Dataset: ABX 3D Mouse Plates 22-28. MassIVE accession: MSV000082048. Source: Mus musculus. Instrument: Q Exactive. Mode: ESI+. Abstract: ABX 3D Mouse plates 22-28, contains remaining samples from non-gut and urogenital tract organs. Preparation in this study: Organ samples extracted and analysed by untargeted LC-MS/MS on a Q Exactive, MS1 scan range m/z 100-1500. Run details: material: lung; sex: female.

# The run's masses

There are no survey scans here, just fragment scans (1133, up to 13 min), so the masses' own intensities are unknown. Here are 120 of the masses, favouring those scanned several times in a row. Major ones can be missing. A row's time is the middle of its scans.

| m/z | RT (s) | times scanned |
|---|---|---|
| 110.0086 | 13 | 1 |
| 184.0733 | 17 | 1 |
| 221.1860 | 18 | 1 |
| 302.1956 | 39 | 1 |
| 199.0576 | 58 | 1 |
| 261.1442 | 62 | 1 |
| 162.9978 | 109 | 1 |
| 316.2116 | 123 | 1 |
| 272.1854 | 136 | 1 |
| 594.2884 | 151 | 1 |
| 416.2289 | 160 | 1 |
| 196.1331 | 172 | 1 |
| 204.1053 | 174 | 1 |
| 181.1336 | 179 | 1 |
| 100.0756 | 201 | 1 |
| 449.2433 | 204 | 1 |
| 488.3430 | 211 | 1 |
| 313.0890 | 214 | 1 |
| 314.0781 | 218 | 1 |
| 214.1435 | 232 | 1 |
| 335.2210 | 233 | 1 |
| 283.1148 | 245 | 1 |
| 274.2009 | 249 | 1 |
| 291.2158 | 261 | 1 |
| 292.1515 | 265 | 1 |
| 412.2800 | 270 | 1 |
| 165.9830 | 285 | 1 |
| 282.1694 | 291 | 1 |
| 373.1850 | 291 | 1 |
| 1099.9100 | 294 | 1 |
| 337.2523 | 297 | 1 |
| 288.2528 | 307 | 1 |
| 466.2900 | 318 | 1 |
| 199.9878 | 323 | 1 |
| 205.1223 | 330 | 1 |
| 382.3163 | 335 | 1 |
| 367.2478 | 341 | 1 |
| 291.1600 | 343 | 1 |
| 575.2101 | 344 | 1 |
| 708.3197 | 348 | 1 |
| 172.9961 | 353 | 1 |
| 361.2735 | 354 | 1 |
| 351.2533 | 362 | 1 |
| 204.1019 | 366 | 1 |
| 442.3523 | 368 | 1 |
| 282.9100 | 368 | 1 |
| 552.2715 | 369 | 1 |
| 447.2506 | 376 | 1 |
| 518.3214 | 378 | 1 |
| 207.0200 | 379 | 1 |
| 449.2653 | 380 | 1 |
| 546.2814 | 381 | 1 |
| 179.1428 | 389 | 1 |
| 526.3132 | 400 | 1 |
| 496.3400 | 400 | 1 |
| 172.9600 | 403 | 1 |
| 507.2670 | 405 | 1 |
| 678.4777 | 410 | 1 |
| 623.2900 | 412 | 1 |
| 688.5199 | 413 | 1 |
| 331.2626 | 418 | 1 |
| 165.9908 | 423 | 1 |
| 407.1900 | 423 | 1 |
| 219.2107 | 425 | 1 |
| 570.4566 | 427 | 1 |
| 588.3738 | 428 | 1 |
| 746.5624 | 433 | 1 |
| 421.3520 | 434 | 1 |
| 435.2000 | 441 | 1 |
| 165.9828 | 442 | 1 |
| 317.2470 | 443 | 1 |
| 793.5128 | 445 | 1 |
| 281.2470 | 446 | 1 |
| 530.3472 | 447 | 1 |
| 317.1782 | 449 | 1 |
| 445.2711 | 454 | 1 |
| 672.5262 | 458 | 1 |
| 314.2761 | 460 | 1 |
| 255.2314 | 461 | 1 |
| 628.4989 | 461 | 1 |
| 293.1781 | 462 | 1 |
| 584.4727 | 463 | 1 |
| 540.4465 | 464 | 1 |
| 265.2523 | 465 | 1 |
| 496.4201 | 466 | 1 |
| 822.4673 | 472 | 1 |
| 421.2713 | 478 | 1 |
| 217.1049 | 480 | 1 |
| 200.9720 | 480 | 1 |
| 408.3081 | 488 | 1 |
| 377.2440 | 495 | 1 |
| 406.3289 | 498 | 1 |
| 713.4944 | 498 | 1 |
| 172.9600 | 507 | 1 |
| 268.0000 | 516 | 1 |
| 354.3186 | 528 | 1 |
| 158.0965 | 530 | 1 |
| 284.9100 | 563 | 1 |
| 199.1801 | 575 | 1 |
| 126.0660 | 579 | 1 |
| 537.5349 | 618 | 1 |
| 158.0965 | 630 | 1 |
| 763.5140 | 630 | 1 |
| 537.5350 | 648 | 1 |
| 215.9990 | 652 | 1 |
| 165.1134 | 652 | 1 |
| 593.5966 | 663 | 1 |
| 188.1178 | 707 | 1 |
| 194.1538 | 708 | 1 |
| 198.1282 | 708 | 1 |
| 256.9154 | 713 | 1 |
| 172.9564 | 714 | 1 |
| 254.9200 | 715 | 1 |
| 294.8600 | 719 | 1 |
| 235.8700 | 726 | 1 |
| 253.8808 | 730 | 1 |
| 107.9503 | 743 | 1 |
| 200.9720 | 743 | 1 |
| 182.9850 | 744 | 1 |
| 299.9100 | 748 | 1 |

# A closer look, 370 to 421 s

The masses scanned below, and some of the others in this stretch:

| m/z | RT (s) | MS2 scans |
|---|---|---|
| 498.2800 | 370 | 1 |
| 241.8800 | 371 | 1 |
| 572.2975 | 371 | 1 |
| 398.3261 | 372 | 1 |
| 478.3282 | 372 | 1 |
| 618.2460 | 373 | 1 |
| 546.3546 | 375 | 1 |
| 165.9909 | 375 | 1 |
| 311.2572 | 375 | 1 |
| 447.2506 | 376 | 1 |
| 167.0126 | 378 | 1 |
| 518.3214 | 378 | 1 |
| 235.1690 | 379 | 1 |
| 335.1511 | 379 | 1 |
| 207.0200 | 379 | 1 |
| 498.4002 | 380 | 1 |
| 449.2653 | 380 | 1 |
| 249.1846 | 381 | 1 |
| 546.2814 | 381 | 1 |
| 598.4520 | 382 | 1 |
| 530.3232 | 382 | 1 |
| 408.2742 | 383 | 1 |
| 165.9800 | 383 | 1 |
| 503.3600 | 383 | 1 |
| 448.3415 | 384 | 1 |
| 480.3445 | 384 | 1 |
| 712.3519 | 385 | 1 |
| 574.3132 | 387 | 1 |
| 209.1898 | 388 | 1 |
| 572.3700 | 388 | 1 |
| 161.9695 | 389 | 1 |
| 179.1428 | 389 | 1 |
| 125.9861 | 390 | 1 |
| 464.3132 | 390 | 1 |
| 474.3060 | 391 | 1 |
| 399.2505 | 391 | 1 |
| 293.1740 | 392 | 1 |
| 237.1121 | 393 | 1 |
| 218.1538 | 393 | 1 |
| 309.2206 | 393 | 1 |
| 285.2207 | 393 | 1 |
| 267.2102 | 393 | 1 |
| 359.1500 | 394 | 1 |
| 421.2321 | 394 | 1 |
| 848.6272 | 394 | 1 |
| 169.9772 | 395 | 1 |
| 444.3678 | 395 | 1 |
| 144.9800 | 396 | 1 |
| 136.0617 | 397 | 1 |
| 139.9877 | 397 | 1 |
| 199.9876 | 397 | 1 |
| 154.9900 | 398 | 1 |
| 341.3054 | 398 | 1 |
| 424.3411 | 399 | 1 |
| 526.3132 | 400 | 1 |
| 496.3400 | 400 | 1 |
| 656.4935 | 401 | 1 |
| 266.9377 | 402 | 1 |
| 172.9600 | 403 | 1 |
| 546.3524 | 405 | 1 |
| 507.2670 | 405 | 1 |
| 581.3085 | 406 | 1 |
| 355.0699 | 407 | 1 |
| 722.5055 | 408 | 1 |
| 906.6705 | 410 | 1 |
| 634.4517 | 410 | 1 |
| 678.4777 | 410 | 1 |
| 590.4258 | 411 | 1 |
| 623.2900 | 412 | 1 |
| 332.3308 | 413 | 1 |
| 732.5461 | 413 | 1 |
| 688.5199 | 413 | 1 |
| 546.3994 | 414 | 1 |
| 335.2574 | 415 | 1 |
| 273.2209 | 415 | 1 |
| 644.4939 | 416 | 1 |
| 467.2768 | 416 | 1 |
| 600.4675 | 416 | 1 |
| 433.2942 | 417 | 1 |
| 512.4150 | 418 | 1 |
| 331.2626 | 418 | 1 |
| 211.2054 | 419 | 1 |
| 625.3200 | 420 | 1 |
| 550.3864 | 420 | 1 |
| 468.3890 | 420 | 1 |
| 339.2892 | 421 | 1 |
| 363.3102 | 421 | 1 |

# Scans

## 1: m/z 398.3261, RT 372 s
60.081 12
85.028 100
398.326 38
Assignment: Fragments are those of a acylcarnitine. Mass fits CAR 16:1, C23H43NO4, as [M+H]+.
Fragment ions: m/z 60.081 C3H10N+ | m/z 85.028 C4H5O2+ | m/z 398.326 C23H44NO4+ (precursor)

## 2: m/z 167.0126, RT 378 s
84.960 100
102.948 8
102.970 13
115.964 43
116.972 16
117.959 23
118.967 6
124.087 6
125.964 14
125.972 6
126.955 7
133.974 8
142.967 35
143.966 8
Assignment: Likely inorganic or metal-containing ion. (p = 0.80)

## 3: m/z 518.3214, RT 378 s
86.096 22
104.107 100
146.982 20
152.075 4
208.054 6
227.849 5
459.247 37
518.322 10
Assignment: Probably LPC 16:0, C24H50NO7P, as [M+Na]+. (p = 0.72).
Fragment ions: m/z 86.096 C5H12N+ | m/z 104.107 C5H14NO+ | m/z 146.982 C2H5NaO4P+ | m/z 459.247 C21H41NaO7P+ | m/z 518.322 C24H50NNaO7P+ (precursor)

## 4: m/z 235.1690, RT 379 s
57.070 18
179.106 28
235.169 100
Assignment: Likely 3,5-Ditert-butyl-4-hydroxybenzaldehyde, CC(C)(C)c1cc(C=O)cc(C(C)(C)C)c1O (C15H22O2, [M+H]+). (p = 0.88).
Fragment ions: m/z 57.070 C4H9+ (*C(C)(C)C) | m/z 179.106 C11H15O2+ (*c1cc(C=O)cc(C(C)(C)C)c1O) | m/z 235.169 C15H23O2+ (precursor)
Chance of each structure for C15H22O2 [M+H]+: 3,5-Ditert-butyl-4-hydroxybenzaldehyde, CC(C)(C)c1cc(C=O)cc(C(C)(C)C)c1O, p=0.88 | 3,5-Di-tert-butylsalicylaldehyde, CC(C)(C)c1cc(C=O)c(O)c(C(C)(C)C)c1, p=0.06 | none of these, p=0.06

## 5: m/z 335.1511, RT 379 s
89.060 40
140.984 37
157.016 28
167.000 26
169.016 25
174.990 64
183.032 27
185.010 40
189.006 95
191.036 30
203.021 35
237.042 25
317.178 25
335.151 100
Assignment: Likely nickel adduct ion: NiC16H27N3O+. (p = 0.84)

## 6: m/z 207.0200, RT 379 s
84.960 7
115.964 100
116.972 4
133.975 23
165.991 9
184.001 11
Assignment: Likely inorganic or metal-containing ion. A better scan would help confirm this. (p = 0.78)

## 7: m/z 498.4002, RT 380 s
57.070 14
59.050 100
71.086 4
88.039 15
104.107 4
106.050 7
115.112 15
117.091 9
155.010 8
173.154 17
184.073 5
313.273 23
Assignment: Ion C25H56NO8+, likely [M+NH4]+ of C25H52O8; structure open. (p = 0.89). Likely class: Organooxygen compounds. A better scan would help confirm this.
Fragment ions: m/z 57.070 C4H9+ | m/z 59.050 C3H7O+ | m/z 71.086 C5H11+ | m/z 115.112 C7H15O+ | m/z 117.091 C6H13O2+ | m/z 173.154 C10H21O2+
Chance of each structure for C25H52O8 [M+NH4]+: CCCCOCC(C)OCC(C)OCC(C)OCC(C)OCC(C)OCC(C)OCC(C)O, p=0.23 | CCCCOC(C)COC(C)COC(C)COC(C)COC(C)COC(C)COC(C)CO, p=0.06 | none of these, p=0.71

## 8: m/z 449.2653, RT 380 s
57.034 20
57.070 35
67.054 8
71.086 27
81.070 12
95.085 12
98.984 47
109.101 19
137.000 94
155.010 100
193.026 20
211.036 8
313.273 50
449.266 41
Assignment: Tentative formulas, best first: C22H42O7P+ 0.43. Fragments with one fitting formula: 109.101 C8H13+, 95.085 C7H11+, 81.070 C6H9+, 71.086 C5H11+, 67.054 C5H7+, 57.070 C4H9+, 57.034 C3H5O+.

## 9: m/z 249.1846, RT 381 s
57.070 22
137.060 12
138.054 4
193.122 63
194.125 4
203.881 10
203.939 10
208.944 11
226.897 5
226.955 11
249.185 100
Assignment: [M+H]+ of C16H24O2; best candidate, uncertain: 3',5'-Bis(tert-butyl)-4'-hydroxyacetophenone, CC(=O)c1cc(C(C)(C)C)c(O)c(C(C)(C)C)c1. A better scan would help confirm this. (p = 0.53).
Fragment ions: m/z 57.070 C4H9+ | m/z 137.060 C8H9O2+ | m/z 193.122 C12H17O2+ | m/z 249.185 C16H25O2+ (precursor)
Chance of each structure for C16H24O2 [M+H]+: 3',5'-Bis(tert-butyl)-4'-hydroxyacetophenone, CC(=O)c1cc(C(C)(C)C)c(O)c(C(C)(C)C)c1, p=0.53 | none of these, p=0.47

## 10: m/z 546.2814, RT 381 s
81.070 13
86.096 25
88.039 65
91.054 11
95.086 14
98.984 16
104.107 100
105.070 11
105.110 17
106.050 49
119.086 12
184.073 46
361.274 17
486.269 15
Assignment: A weak lead: LPS 20:4, C26H44NO9P, [M+H]+. (p = 0.69).
Fragment ions: m/z 81.070 C6H9+ | m/z 86.096 C5H12N+ | m/z 88.039 C3H6NO2+ | m/z 91.054 C7H7+ | m/z 95.086 C7H11+ | m/z 98.984 H4O4P+ | m/z 104.107 C5H14NO+ | m/z 105.070 C8H9+ | m/z 106.050 C3H8NO3+ | m/z 119.086 C9H11+ | m/z 184.073 C5H15NO4P+ | m/z 361.274 C23H37O3+

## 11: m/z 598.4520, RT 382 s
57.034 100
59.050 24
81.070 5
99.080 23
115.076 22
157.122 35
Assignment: Ion C30H64NO10+, likely [M+NH4]+ of C30H60O10; structure open. (p = 0.95). Likely class: Organooxygen compounds.
Fragment ions: m/z 57.034 C3H5O+ | m/z 59.050 C3H7O+ | m/z 81.070 C6H9+ | m/z 99.080 C6H11O+ | m/z 115.076 C6H11O2+ | m/z 157.122 C9H17O2+
Chance of each structure for C30H60O10 [M+NH4]+: C=CCOCC(C)OCC(C)OCC(C)OCC(C)OCC(C)OCC(C)OCC(C)OCC(C)OCC(C)O (in silico), p=0.18 | C=CCOC(C)COC(C)COC(C)COC(C)COC(C)COC(C)COC(C)COC(C)COC(C)CO (in silico), p=0.05 | none of these, p=0.77

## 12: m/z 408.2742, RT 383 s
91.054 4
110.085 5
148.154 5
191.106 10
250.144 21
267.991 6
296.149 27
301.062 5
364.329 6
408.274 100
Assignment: Ion C23H38NO5+, likely [M+H]+ of C23H37NO5; structure open. (p = 0.77).
Fragment ions: m/z 91.054 C7H7+ | m/z 191.106 C12H15O2+ | m/z 250.144 C14H20NO3+ | m/z 296.149 C15H22NO5+ | m/z 408.274 C23H38NO5+ (precursor)
Chance of each structure for C23H37NO5 [M+H]+: CCCCCCCCOC(=O)Nc1cc(C(C)(C)C)c(O)c(C(C)(C)C(=O)O)c1 (in silico), p=0.11 | CC(C)(C)OC(=O)CN(CC(=O)OC(C)(C)C)C(CO)CCCc1ccccc1, p=0.06 | none of these, p=0.83

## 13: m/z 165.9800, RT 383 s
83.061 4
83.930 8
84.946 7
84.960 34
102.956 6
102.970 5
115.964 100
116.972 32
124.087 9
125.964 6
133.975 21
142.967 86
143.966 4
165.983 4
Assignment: Likely inorganic or metal-containing ion. (p = 0.80)

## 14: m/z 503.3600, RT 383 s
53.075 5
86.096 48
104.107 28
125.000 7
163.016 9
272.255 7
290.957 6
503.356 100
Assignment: Fragments with one fitting formula: 104.107 C5H14NO+, 86.096 C5H12N+. Possible markers: 104.107 (choline), 86.096 (leucine or isoleucine immonium).

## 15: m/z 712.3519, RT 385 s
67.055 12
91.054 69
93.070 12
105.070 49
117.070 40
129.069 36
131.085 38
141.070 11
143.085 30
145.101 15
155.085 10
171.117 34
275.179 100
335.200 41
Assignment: Tentative formulas, best first: C35H54NO14+ 0.18. Fragments with one fitting formula: 171.117 C13H15+, 155.085 C12H11+, 145.101 C11H13+, 143.085 C11H11+, 141.070 C11H9+, 131.085 C10H11+, 129.069 C10H9+, 117.070 C9H9+, 105.070 C8H9+, 93.070 C7H9+, 91.054 C7H7+, 67.055 C5H7+. Possible markers: 91.054 (benzyl or tropylium).

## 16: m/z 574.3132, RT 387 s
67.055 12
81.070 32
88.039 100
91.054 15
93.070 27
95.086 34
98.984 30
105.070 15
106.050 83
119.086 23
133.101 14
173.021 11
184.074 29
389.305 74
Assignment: A weak lead: LPS 22:4, C28H48NO9P, [M+H]+. (p = 0.67).
Fragment ions: m/z 67.055 C5H7+ | m/z 81.070 C6H9+ | m/z 88.039 C3H6NO2+ | m/z 91.054 C7H7+ | m/z 93.070 C7H9+ | m/z 95.086 C7H11+ | m/z 98.984 H4O4P+ | m/z 105.070 C8H9+ | m/z 106.050 C3H8NO3+ | m/z 119.086 C9H11+ | m/z 133.101 C10H13+ | m/z 173.021 C3H10O6P+ | m/z 184.074 C5H15NO4P+ | m/z 389.305 C25H41O3+

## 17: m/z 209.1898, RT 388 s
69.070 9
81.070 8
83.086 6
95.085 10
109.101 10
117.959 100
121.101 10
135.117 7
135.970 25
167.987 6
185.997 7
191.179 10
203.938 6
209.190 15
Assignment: Ion formula C14H25O+; adduct and structure open. Some main peaks are unassigned, so the spectrum may be mixed.

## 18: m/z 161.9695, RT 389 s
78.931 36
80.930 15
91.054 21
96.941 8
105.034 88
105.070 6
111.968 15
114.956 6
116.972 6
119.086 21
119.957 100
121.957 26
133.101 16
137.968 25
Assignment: Likely inorganic or metal-containing ion. (p = 0.80)

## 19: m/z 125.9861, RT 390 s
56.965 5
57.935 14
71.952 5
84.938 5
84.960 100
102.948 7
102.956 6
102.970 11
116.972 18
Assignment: Likely inorganic or metal-containing ion. (p = 0.80)

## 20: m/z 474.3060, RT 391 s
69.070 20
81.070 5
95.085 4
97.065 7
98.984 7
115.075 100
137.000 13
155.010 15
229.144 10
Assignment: [M+NH4]+ of C24H40O8; best candidate, uncertain: 1,8,15,22-tetraoxacyclooctacosane-2,9,16,23-tetrone, O=C1CCCCCOC(=O)CCCCCOC(=O)CCCCCOC(=O)CCCCCO1. (p = 0.53).
Fragment ions: m/z 69.070 C5H9+ | m/z 81.070 C6H9+ | m/z 95.085 C7H11+ | m/z 97.065 C6H9O+ | m/z 115.075 C6H11O2+ | m/z 229.144 C12H21O4+
Chance of each structure for C24H40O8 [M+NH4]+: 1,8,15,22-tetraoxacyclooctacosane-2,9,16,23-tetrone, O=C1CCCCCOC(=O)CCCCCOC(=O)CCCCCOC(=O)CCCCCO1, p=0.53 | CC1CCCC(=O)OC(C)CCCC(=O)OC(C)CCCC(=O)OC(C)CCCC(=O)O1 (in silico), p=0.04 | none of these, p=0.43

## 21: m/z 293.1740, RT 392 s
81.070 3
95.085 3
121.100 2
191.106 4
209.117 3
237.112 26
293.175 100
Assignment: Ion C17H25O4+, likely [M+H]+ of C17H24O4; structure open. (p = 0.72).
Fragment ions: m/z 81.070 C6H9+ | m/z 95.085 C7H11+ | m/z 121.100 C9H13+ | m/z 191.106 C12H15O2+ | m/z 209.117 C12H17O3+ | m/z 237.112 C13H17O4+ | m/z 293.175 C17H25O4+ (precursor)

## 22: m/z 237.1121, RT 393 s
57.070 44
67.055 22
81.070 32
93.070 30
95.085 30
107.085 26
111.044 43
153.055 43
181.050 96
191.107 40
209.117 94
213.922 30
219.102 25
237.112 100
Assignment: Ion formula C13H17O4+; adduct and structure open. (p = 0.99).
Fragment ions: m/z 57.070 C4H9+ | m/z 67.055 C5H7+ | m/z 81.070 C6H9+ | m/z 93.070 C7H9+ | m/z 95.085 C7H11+ | m/z 107.085 C8H11+ | m/z 111.044 C6H7O2+ | m/z 153.055 C8H9O3+ | m/z 181.050 C9H9O4+ | m/z 191.107 C12H15O2+ | m/z 209.117 C12H17O3+ | m/z 219.102 C13H15O3+ | m/z 237.112 C13H17O4+ (precursor)

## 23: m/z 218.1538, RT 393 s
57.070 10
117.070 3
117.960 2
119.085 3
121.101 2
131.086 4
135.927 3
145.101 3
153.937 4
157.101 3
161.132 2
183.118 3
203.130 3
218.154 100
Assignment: Best ion formula, uncertain: C14H20NO+. (p = 0.88).
Fragment ions: m/z 57.070 C4H9+ | m/z 117.070 C9H9+ | m/z 119.085 C9H11+ | m/z 121.101 C9H13+ | m/z 131.086 C10H11+ | m/z 145.101 C11H13+ | m/z 157.101 C12H13+ | m/z 161.132 C12H17+ | m/z 183.118 C14H15+ | m/z 203.130 C13H17NO+• | m/z 218.154 C14H20NO+ (precursor)

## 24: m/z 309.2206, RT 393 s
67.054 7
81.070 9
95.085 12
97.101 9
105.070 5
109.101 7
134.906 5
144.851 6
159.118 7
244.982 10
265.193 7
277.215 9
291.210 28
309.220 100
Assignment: Best ion formula, uncertain: C22H29O+. (p = 0.66).
Fragment ions: m/z 67.054 C5H7+ | m/z 81.070 C6H9+ | m/z 95.085 C7H11+ | m/z 97.101 C7H13+ | m/z 105.070 C8H9+ | m/z 109.101 C8H13+ | m/z 291.210 C22H27+ | m/z 309.220 C22H29O+ (precursor)

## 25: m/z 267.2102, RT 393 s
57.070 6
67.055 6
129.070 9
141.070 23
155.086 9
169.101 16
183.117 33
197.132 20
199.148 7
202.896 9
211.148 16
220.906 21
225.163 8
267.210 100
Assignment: Best ion formula, uncertain: C20H27+. (p = 0.57).
Fragment ions: m/z 57.070 C4H9+ | m/z 67.055 C5H7+ | m/z 129.070 C10H9+ | m/z 141.070 C11H9+ | m/z 155.086 C12H11+ | m/z 169.101 C13H13+ | m/z 183.117 C14H15+ | m/z 197.132 C15H17+ | m/z 199.148 C15H19+ | m/z 211.148 C16H19+ | m/z 225.163 C17H21+ | m/z 267.210 C20H27+ (precursor)

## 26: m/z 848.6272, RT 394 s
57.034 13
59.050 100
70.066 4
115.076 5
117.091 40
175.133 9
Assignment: Likely CC(O)COC(C)COC(C)COC(C)COC(C)COC(C)COC(C)COC(C)COC(C)COC(C)COC(C)COC(C)COC(C)COC(C)CO (C42H86O15, [M+NH4]+). (p = 0.78). Likely class: Organooxygen compounds.
Fragment ions: m/z 57.034 C3H5O+ | m/z 59.050 C3H7O+ | m/z 115.076 C6H11O2+ | m/z 117.091 C6H13O2+ | m/z 175.133 C9H19O3+
Chance of each structure for C42H86O15 [M+NH4]+: CC(O)COC(C)COC(C)COC(C)COC(C)COC(C)COC(C)COC(C)COC(C)COC(C)COC(C)COC(C)COC(C)COC(C)CO, p=0.78 | none of these, p=0.22

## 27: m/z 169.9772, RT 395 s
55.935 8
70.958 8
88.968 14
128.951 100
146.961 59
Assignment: Likely inorganic or metal-containing ion. (p = 0.80)

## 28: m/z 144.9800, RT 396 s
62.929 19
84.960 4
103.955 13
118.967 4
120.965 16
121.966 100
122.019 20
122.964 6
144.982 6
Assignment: Likely inorganic or metal-containing ion. (p = 0.80)

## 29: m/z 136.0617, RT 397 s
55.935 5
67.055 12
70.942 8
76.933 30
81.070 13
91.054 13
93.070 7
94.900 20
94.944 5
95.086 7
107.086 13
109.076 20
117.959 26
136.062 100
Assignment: Best ion formula, uncertain: C5H6N5+.

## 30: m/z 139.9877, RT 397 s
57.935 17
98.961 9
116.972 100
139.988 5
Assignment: Likely inorganic or metal-containing ion. A better scan would help confirm this. (p = 0.78)

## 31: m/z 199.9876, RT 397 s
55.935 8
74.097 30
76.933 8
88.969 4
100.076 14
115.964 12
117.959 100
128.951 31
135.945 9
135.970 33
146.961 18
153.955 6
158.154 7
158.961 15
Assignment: Likely inorganic or metal-containing ion. (p = 0.80)

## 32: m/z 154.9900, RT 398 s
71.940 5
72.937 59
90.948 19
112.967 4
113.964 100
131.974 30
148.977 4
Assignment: Likely inorganic or metal-containing ion. (p = 0.80)

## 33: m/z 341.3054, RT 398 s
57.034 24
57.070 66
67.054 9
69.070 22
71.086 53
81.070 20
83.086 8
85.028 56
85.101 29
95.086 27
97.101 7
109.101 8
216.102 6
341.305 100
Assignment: Probably MG 18:0, C21H42O4, as [M+H-H2O]+. (p = 0.79).
Fragment ions: m/z 57.034 C3H5O+ | m/z 57.070 C4H9+ | m/z 67.054 C5H7+ | m/z 69.070 C5H9+ | m/z 71.086 C5H11+ | m/z 81.070 C6H9+ | m/z 83.086 C6H11+ | m/z 85.028 C4H5O2+ | m/z 85.101 C6H13+ | m/z 95.086 C7H11+ | m/z 97.101 C7H13+ | m/z 109.101 C8H13+ | m/z 341.305 C21H41O3+ (precursor)

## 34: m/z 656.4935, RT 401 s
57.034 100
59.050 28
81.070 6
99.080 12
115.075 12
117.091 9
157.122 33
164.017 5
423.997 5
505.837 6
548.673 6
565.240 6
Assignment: Ion C33H70NO11+, likely [M+NH4]+ of C33H66O11; structure open. (p = 0.95). Likely class: Organooxygen compounds.
Fragment ions: m/z 57.034 C3H5O+ | m/z 59.050 C3H7O+ | m/z 81.070 C6H9+ | m/z 99.080 C6H11O+ | m/z 115.075 C6H11O2+ | m/z 117.091 C6H13O2+ | m/z 157.122 C9H17O2+
Chance of each structure for C33H66O11 [M+NH4]+: C=CCOCC(C)OCC(C)OCC(C)OCC(C)OCC(C)OCC(C)OCC(C)OCC(C)OCC(C)OCC(C)O (in silico), p=0.10 | C=CCOC(C)COC(C)COC(C)COC(C)COC(C)COC(C)COC(C)COC(C)COC(C)COC(C)CO (in silico), p=0.08 | CCC(C)(C)C(=O)OCC(C)OCC(C)OCC(C)OCC(C)OCC(C)OCC(C)OCC(C)OCC(C)OCC(C)O, p=0.03 | C=CCOCCCOCCCOCCCOCCCOCCCOCCCOCCCOCCCOCCCOCC(C)O, p=0.03 | none of these, p=0.76

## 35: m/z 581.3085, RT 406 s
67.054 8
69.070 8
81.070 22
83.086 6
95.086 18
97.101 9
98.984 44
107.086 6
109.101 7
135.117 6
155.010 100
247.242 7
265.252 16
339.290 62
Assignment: A weak lead: LPI 18:1, C27H51O12P, [M+H-H2O]+. (p = 0.54).
Fragment ions: m/z 67.054 C5H7+ | m/z 69.070 C5H9+ | m/z 81.070 C6H9+ | m/z 83.086 C6H11+ | m/z 95.086 C7H11+ | m/z 97.101 C7H13+ | m/z 98.984 H4O4P+ | m/z 107.086 C8H11+ | m/z 109.101 C8H13+ | m/z 135.117 C10H15+ | m/z 155.010 C3H8O5P+ | m/z 247.242 C18H31+ | m/z 265.252 C18H33O+ | m/z 339.290 C21H39O3+

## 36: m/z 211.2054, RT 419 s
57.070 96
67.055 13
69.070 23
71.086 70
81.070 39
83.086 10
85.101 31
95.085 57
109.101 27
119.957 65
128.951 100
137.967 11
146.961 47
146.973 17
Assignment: Ion formula C14H27O+; adduct and structure open. (p = 0.99). Likely class: Fatty Acyls.
Fragment ions: m/z 57.070 C4H9+ | m/z 67.055 C5H7+ | m/z 69.070 C5H9+ | m/z 71.086 C5H11+ | m/z 81.070 C6H9+ | m/z 83.086 C6H11+ | m/z 85.101 C6H13+ | m/z 95.085 C7H11+ | m/z 109.101 C8H13+

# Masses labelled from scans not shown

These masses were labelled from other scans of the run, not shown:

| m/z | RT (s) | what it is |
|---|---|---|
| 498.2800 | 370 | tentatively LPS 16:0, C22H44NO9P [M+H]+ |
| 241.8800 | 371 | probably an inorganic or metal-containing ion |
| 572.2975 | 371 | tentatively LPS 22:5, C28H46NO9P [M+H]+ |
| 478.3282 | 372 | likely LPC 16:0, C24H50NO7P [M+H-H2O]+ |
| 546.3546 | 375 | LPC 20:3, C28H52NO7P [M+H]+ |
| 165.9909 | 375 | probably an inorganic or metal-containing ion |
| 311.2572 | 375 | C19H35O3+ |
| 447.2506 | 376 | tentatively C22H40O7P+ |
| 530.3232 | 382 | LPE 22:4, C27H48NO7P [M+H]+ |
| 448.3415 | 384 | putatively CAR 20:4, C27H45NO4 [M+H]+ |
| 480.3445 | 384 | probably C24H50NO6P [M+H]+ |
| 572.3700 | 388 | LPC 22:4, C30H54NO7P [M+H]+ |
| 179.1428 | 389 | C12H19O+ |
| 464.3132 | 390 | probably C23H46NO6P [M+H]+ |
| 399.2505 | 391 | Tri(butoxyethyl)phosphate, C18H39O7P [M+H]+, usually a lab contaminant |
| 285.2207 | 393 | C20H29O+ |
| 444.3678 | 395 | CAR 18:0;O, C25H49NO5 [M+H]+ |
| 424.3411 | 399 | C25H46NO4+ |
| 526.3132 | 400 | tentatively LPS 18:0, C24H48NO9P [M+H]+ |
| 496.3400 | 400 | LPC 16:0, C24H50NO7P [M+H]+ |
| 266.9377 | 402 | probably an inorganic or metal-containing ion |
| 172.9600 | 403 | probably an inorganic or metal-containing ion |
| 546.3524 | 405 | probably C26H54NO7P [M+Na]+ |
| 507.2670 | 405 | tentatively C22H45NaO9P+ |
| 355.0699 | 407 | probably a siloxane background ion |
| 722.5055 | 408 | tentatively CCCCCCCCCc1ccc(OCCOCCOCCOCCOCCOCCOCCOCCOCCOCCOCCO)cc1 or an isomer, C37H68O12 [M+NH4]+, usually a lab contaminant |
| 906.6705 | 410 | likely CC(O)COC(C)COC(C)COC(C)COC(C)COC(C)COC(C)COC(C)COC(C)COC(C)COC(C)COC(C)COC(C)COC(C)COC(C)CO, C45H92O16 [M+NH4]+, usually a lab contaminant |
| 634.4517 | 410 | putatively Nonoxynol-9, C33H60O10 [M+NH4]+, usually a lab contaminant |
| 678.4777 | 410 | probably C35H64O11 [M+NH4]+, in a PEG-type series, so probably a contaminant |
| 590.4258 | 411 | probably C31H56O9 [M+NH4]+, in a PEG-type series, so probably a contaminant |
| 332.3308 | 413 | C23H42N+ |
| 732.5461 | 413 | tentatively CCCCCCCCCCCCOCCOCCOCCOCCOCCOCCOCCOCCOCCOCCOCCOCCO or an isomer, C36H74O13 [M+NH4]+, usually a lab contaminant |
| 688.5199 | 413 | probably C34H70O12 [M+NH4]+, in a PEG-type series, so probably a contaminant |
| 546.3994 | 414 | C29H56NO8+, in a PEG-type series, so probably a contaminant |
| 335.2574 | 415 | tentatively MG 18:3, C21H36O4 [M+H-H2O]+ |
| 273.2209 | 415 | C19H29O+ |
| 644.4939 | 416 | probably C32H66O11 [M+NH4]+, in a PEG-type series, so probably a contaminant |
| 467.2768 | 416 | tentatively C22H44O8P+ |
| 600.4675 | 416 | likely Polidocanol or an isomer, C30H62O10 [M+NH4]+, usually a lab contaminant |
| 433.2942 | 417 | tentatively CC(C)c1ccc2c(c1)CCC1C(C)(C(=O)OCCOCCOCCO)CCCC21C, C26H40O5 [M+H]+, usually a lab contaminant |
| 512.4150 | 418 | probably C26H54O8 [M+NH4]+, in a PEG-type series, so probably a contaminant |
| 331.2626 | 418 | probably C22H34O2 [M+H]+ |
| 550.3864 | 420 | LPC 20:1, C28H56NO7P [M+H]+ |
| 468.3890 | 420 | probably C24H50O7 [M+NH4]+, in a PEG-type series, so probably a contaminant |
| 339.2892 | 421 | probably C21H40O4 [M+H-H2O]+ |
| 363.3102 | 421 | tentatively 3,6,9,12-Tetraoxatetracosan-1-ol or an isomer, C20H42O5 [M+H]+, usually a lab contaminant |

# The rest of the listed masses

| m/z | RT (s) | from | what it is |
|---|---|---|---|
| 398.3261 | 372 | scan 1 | CAR 16:1, C23H43NO4 [M+H]+ |
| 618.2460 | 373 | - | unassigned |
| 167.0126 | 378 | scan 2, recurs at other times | probably an inorganic or metal-containing ion (perhaps background, or a peak's tail) |
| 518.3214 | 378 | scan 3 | likely LPC 16:0, C24H50NO7P [M+Na]+ |
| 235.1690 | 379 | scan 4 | likely 3,5-Ditert-butyl-4-hydroxybenzaldehyde, C15H22O2 [M+H]+, usually a lab contaminant |
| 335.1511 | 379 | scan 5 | probably a nickel adduct ion |
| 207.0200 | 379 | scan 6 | probably an inorganic or metal-containing ion |
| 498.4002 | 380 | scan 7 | probably C25H52O8 [M+NH4]+ |
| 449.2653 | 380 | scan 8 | unassigned |
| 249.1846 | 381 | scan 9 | tentatively 3',5'-Bis(tert-butyl)-4'-hydroxyacetophenone, C16H24O2 [M+H]+, usually a lab contaminant |
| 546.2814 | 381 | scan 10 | tentatively LPS 20:4, C26H44NO9P [M+H]+ |
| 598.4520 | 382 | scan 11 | probably C30H60O10 [M+NH4]+ |
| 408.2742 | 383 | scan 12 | probably C23H37NO5 [M+H]+ |
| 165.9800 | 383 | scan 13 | probably an inorganic or metal-containing ion |
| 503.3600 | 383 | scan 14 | unassigned |
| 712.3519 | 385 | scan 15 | unassigned |
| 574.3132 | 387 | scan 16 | tentatively LPS 22:4, C28H48NO9P [M+H]+ |
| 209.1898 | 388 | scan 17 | probably C14H25O+ (the spectrum may be mixed) |
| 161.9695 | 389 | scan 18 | probably an inorganic or metal-containing ion |
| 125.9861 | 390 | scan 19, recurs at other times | probably an inorganic or metal-containing ion (perhaps background, or a peak's tail) |
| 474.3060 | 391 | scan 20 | tentatively 1,8,15,22-tetraoxacyclooctacosane-2,9,16,23-tetrone, C24H40O8 [M+NH4]+, usually a lab contaminant |
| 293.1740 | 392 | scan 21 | probably C17H24O4 [M+H]+ |
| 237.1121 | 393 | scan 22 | C13H17O4+ |
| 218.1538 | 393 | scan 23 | tentatively C14H20NO+ |
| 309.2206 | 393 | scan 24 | tentatively C22H29O+ |
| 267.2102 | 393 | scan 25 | tentatively C20H27+ |
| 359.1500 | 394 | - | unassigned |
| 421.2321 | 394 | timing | probably [M+Na]+ of the molecule that gives 399.2505 (Tri(butoxyethyl)phosphate), usually a lab contaminant |
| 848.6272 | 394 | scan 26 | likely CC(O)COC(C)COC(C)COC(C)COC(C)COC(C)COC(C)COC(C)COC(C)COC(C)COC(C)COC(C)COC(C)COC(C)CO, C42H86O15 [M+NH4]+, usually a lab contaminant |
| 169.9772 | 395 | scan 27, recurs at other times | probably an inorganic or metal-containing ion (perhaps background, or a peak's tail) |
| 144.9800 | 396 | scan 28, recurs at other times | probably an inorganic or metal-containing ion (perhaps background, or a peak's tail) |
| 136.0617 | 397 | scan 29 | tentatively C5H6N5+ |
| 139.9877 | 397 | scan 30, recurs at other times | probably an inorganic or metal-containing ion (perhaps background, or a peak's tail) |
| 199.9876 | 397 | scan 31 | probably an inorganic or metal-containing ion |
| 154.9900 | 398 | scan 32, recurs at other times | probably an inorganic or metal-containing ion (perhaps background, or a peak's tail) |
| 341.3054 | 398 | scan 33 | likely MG 18:0, C21H42O4 [M+H-H2O]+ |
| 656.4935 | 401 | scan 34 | probably C33H66O11 [M+NH4]+ |
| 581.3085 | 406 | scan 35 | tentatively LPI 18:1, C27H51O12P [M+H-H2O]+ |
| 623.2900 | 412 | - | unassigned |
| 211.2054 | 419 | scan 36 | C14H27O+ |
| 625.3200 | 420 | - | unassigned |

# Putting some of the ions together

- At 391 s, 2 masses probably come from one molecule, Tri(butoxyethyl)phosphate (C18H39O7P), usually a lab contaminant: 399.2505 [M+H]+ and 421.2321 [M+Na]+.